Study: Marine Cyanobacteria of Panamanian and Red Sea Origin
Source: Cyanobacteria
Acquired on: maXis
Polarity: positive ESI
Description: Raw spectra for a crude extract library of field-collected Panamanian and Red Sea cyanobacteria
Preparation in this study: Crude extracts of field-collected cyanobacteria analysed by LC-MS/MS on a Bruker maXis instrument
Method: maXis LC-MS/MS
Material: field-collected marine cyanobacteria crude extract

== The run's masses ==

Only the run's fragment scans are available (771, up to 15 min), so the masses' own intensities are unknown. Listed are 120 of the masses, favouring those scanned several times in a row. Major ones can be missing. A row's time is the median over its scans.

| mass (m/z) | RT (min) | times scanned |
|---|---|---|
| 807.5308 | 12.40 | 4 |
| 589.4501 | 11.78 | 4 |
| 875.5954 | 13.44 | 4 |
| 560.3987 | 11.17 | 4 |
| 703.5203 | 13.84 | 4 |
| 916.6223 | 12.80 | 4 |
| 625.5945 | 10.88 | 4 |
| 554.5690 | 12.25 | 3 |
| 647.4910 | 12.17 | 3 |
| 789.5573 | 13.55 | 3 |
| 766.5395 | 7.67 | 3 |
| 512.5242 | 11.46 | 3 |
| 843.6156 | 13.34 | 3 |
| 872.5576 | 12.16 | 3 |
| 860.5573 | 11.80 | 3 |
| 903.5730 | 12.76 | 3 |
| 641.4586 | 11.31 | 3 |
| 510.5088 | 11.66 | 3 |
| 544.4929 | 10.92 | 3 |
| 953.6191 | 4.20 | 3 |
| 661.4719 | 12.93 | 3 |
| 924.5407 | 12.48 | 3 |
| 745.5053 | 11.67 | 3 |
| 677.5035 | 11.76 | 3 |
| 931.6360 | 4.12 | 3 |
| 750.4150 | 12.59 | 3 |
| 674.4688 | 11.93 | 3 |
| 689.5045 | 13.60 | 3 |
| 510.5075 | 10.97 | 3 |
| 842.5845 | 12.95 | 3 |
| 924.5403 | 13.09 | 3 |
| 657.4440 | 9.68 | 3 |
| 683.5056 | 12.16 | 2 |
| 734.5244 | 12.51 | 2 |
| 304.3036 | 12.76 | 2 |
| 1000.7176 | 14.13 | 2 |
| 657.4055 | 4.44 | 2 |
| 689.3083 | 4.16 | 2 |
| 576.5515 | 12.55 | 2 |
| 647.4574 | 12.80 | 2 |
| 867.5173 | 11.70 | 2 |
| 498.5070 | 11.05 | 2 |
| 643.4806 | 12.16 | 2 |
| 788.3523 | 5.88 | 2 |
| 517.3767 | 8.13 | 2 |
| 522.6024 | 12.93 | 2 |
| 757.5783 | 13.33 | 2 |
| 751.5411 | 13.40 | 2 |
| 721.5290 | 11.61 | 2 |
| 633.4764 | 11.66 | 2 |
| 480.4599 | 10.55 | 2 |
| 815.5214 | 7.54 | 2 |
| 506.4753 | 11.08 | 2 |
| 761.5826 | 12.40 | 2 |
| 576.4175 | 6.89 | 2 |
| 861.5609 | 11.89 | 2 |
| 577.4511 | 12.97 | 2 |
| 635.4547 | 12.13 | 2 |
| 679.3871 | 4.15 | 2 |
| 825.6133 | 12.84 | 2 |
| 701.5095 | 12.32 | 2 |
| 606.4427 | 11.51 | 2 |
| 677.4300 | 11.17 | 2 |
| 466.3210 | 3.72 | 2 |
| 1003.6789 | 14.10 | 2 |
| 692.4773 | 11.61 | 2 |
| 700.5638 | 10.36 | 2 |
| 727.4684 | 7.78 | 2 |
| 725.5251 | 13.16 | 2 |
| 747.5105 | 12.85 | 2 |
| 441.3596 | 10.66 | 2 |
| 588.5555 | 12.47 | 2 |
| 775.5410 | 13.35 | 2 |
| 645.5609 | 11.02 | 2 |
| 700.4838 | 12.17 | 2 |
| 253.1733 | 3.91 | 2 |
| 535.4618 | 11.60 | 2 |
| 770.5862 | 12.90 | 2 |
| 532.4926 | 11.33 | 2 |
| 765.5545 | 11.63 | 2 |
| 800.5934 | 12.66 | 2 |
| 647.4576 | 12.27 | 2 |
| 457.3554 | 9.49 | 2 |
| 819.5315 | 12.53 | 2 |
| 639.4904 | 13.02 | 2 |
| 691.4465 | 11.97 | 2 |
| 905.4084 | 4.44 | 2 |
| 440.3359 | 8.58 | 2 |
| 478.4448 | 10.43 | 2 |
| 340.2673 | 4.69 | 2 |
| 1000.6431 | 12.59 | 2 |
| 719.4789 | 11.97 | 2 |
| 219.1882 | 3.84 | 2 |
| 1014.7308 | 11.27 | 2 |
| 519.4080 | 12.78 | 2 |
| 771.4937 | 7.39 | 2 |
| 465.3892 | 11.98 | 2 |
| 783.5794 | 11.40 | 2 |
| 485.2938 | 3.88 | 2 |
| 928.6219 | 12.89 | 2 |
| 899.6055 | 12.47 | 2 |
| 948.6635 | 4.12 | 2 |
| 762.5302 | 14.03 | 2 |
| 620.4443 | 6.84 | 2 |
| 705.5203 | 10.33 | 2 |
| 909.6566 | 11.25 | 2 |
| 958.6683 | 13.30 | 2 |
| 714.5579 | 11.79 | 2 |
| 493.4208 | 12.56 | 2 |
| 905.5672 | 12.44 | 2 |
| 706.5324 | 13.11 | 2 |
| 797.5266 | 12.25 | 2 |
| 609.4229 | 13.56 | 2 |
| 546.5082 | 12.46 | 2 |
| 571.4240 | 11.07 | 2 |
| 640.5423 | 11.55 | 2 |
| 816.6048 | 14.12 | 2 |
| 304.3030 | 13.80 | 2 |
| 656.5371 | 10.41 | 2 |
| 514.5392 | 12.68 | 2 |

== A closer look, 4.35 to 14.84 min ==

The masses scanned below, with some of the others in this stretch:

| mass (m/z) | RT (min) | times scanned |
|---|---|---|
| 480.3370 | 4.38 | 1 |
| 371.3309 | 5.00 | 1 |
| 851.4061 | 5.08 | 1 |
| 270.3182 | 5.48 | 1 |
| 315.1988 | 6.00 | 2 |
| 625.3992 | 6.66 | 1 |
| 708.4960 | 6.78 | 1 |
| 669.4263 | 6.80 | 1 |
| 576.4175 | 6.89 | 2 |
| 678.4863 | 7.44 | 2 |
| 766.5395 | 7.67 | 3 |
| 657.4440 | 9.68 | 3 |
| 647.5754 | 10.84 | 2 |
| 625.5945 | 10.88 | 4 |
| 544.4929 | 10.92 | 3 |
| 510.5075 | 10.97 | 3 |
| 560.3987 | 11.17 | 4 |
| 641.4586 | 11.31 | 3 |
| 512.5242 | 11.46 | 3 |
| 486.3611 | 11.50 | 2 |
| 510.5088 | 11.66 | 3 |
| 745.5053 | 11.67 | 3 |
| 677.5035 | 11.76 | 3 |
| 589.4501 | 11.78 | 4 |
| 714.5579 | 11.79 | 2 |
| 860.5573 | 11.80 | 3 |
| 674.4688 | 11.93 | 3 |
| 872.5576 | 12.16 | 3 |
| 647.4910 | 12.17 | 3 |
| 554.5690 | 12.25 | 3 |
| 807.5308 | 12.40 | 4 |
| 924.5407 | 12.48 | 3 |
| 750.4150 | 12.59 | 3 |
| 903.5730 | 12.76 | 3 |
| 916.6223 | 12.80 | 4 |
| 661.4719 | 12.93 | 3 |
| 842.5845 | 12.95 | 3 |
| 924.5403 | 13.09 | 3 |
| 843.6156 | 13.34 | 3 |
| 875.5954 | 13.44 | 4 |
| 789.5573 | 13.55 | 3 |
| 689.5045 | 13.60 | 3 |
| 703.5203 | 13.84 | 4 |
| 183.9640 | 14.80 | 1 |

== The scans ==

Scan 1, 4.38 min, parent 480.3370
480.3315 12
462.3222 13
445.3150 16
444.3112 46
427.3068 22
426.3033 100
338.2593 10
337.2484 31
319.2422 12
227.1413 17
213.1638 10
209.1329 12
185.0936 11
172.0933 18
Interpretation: Best ion formula, uncertain: C27H46NO6+. (p = 0.57).
Fragment ions:
  209.1329 C16H17+
  213.1638 C16H21+
  227.1413 C16H19O+
  319.2422 C24H31+
  426.3033 C27H40NO3+ loss of 3 H2O
  444.3112 C27H42NO4+ loss of 2 H2O
  462.3222 C27H44NO5+ loss of H2O
  480.3315 C27H46NO6+ precursor
Ranked candidates for C27H45NO6 [M+H]+:
  Cholylsarcosine, CC(CCC(=O)N(C)CC(=O)O)C1CCC2C3C(O)CC4CC(O)CCC4(C)C3CC(O)C12C, p=0.21
  Ala-CA, CC(NC(=O)CCC(C)C1CCC2C3C(O)CC4CC(O)CCC4(C)C3CC(O)C12C)C(=O)O, p=0.03
  none of these, p=0.76

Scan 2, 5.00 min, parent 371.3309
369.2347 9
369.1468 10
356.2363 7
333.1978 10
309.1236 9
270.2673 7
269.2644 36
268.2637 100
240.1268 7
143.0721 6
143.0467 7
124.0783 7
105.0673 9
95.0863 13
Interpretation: Best ion formula, uncertain: C21H43N2O3+. (p = 0.77).
Fragment ions:
  95.0863 C7H11+
  105.0673 C3H9N2O2+
  143.0721 C7H11O3+
  268.2637 C17H34NO+

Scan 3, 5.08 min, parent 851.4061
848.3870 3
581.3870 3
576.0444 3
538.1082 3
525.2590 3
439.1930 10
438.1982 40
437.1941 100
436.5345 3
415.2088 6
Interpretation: Best ion formula, uncertain: C48H60NaO12+. (p = 0.79)

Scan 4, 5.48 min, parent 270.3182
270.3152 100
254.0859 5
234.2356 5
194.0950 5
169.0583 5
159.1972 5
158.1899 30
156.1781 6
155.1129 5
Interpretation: Composition C18H40N+; not identified further. A better scan would help confirm this.

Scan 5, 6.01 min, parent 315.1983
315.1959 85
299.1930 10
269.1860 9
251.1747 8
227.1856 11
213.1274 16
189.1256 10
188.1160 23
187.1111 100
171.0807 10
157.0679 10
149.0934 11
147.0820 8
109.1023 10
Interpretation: Tentatively CC(C)c1ccc2c(c1)C(=O)CC1C(C)(C(=O)O)CCCC21C (C20H26O3, [M+H]+). (p = 0.53).
Fragment ions:
  109.1023 C8H13+
  147.0820 C10H11O+
  171.0807 C12H11O+
  187.1111 C13H15O+
  189.1256 C13H17O+
  213.1274 C15H17O+
  315.1959 C20H27O3+ precursor
Ranked candidates for C20H26O3 [M+H]+:
  CC(C)c1ccc2c(c1)C(=O)CC1C(C)(C(=O)O)CCCC21C, p=0.53
  CCc1c(C)ccc2c1C(=O)CC1C(C)(C(=O)O)CCCC21C, p=0.04
  none of these, p=0.43

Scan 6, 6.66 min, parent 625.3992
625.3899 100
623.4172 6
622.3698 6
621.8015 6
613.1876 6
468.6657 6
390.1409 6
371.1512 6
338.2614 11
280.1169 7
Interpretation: Best ion formula, uncertain: C32H58NaO10+. This ion alone may not settle the call.

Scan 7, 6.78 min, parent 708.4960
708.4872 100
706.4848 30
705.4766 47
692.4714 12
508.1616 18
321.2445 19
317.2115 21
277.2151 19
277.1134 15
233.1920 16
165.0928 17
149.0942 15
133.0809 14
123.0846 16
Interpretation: Best ion formula, uncertain: C36H70NO12+. A better scan would help confirm this. (p = 0.74).
Fragment ions:
  149.0942 C10H13O+
  165.0928 C10H13O2+
  233.1920 C16H25O+
  277.2151 C18H29O2+
  317.2115 C20H29O3+
  321.2445 C20H33O3+

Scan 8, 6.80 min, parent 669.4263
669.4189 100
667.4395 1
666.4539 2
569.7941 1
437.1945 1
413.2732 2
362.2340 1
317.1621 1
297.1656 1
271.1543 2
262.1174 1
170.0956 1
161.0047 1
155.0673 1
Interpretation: Ion C34H62NaO11+, likely [M+Na]+ of C34H62O11; structure open. This ion alone may not settle the call. (p = 0.77).
Fragment ions:
  155.0673 C6H12NaO3+
  161.0047 C3H6NaO6+
  317.1621 C15H25O7+
  413.2732 C19H41O9+
  437.1945 C17H34NaO11+
  669.4189 C34H62NaO11+ precursor

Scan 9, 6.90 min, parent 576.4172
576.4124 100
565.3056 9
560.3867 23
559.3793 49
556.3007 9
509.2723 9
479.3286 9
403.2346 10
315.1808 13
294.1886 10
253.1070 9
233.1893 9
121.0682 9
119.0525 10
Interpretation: Best ion formula, uncertain: C30H58NO9+. A better scan would help confirm this. (p = 0.86).
Fragment ions:
  233.1893 C16H25O+
  253.1070 C13H17O5+
  315.1808 C16H27O6+
  403.2346 C20H35O8+
  559.3793 C30H55O9+ loss of NH3
  576.4124 C30H58NO9+ precursor

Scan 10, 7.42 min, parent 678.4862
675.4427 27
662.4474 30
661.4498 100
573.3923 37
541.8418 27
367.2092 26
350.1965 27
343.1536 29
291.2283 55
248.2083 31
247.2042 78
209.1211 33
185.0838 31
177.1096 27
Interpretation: Best ion formula, uncertain: C35H68NO11+. A better scan would help confirm this. (p = 0.56).
Fragment ions:
  247.2042 C17H27O+
  343.1536 C20H23O5+
  350.1965 C19H28NO5+
  661.4498 C35H65O11+ loss of NH3
  662.4474 C34H64NO11+ loss of CH4

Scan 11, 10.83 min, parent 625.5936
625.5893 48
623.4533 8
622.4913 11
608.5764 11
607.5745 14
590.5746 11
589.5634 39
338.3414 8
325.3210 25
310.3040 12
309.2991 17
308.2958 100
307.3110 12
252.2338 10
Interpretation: Ion C38H77N2O4+, likely [M+H]+ of C38H76N2O4; structure open. A better scan would help confirm this. (p = 0.71).
Fragment ions:
  252.2338 C16H30NO+
  307.3110 C20H39N2+
  308.2958 C20H38NO+
  325.3210 C20H41N2O+
  338.3414 C22H44NO+
  589.5634 C38H73N2O2+ loss of 2 H2O
  607.5745 C38H75N2O3+ loss of H2O
  625.5893 C38H77N2O4+ precursor
Ranked candidates for C38H76N2O4 [M+H]+:
  CCCCCCC(O)CCCCCCCCCCC(=O)NCCNC(=O)CCCCCCCCCCC(O)CCCCCC, p=0.16
  none of these, p=0.84

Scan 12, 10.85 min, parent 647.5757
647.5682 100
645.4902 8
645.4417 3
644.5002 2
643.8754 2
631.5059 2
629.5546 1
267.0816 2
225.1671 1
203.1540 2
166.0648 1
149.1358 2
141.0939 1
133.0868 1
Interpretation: Elutes with scan 11, and together they fit one molecule, C38H76N2O4, as [M+H]+ there and [M+Na]+ here. So this ion is probably C38H76N2NaO4+.

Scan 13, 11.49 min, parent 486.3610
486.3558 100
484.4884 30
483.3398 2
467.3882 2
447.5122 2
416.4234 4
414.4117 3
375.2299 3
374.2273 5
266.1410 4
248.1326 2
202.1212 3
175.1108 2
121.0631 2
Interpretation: Best ion formula, uncertain: C28H49NNaO4+. This ion alone may not settle the call.

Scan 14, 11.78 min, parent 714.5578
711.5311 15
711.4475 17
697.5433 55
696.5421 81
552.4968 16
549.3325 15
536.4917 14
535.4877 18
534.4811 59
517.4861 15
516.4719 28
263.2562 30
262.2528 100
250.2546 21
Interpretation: Tentatively the lipid HexCer 34:2;O3 (C40H75NO9, [M+H]+). (p = 0.58).
Fragment ions:
  250.2546 C17H32N+
  262.2528 C18H32N+
  516.4719 C34H62NO2+
  517.4861 C31H65O5+
  535.4877 C38H63O+
  552.4968 C34H66NO4+
  696.5421 C40H74NO8+ loss of H2O

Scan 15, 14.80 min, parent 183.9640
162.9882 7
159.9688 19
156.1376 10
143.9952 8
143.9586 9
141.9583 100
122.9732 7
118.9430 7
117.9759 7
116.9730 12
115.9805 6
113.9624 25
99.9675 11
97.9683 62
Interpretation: Reads as inorganic or metal-containing ion. (p = 0.80)

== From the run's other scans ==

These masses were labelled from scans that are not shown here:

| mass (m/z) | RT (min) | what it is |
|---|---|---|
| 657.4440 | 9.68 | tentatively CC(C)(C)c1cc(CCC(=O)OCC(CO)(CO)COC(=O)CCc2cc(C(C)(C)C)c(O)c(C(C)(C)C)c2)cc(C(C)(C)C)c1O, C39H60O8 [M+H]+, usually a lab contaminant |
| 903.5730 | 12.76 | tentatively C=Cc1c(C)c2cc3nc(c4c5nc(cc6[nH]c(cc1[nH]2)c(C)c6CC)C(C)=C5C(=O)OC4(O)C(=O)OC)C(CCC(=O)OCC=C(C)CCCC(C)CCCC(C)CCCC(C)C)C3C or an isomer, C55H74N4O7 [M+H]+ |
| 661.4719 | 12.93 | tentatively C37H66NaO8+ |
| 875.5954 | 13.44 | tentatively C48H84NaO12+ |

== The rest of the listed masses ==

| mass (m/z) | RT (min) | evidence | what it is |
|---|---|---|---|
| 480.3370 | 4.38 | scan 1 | tentatively C27H46NO6+ |
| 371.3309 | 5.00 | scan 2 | tentatively C21H43N2O3+ |
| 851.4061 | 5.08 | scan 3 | tentatively C48H60NaO12+ |
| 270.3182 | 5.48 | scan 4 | probably C18H40N+ |
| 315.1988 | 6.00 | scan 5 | tentatively CC(C)c1ccc2c(c1)C(=O)CC1C(C)(C(=O)O)CCCC21C, C20H26O3 [M+H]+ |
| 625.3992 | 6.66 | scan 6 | tentatively C32H58NaO10+, in a PEG-type series, so probably a contaminant |
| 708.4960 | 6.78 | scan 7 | tentatively C36H70NO12+, in a PEG-type series, so probably a contaminant |
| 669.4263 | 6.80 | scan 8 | probably C34H62O11 [M+Na]+, in a PEG-type series, so probably a contaminant |
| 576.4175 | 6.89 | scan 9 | tentatively C30H58NO9+, in a PEG-type series, so probably a contaminant |
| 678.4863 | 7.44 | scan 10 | tentatively C35H68NO11+, in a PEG-type series, so probably a contaminant |
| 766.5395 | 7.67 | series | likely an ethoxylated polymer, in a series with steps of C2H4O |
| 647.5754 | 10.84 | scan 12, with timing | probably [M+Na]+ of the molecule that gives 625.5945 (C38H76N2O4) |
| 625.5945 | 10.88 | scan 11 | probably C38H76N2O4 [M+H]+ |
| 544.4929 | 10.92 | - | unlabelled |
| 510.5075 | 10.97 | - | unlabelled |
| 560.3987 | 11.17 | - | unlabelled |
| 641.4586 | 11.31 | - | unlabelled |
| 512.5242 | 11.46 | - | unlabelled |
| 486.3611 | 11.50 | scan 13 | tentatively C28H49NNaO4+ |
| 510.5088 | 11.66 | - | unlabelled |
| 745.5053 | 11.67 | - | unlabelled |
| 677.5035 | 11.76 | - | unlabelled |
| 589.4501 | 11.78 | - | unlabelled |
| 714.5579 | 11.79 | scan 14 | tentatively HexCer 34:2;O3, C40H75NO9 [M+H]+ |
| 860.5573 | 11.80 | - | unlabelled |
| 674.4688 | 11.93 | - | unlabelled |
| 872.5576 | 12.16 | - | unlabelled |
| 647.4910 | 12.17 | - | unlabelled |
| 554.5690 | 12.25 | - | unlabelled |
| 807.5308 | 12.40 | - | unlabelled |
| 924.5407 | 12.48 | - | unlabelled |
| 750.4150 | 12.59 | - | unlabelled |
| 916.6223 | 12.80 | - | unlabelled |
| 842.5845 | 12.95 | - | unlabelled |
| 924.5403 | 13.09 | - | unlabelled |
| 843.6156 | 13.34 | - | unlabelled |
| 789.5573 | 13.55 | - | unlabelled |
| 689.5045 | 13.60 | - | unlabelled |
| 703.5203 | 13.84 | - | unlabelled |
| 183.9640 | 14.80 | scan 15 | probably an inorganic or metal-containing ion |

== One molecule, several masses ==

- At 10.88 min, 2 masses probably come from one molecule, C38H76N2O4: 625.5945 [M+H]+ and 647.5754 [M+Na]+.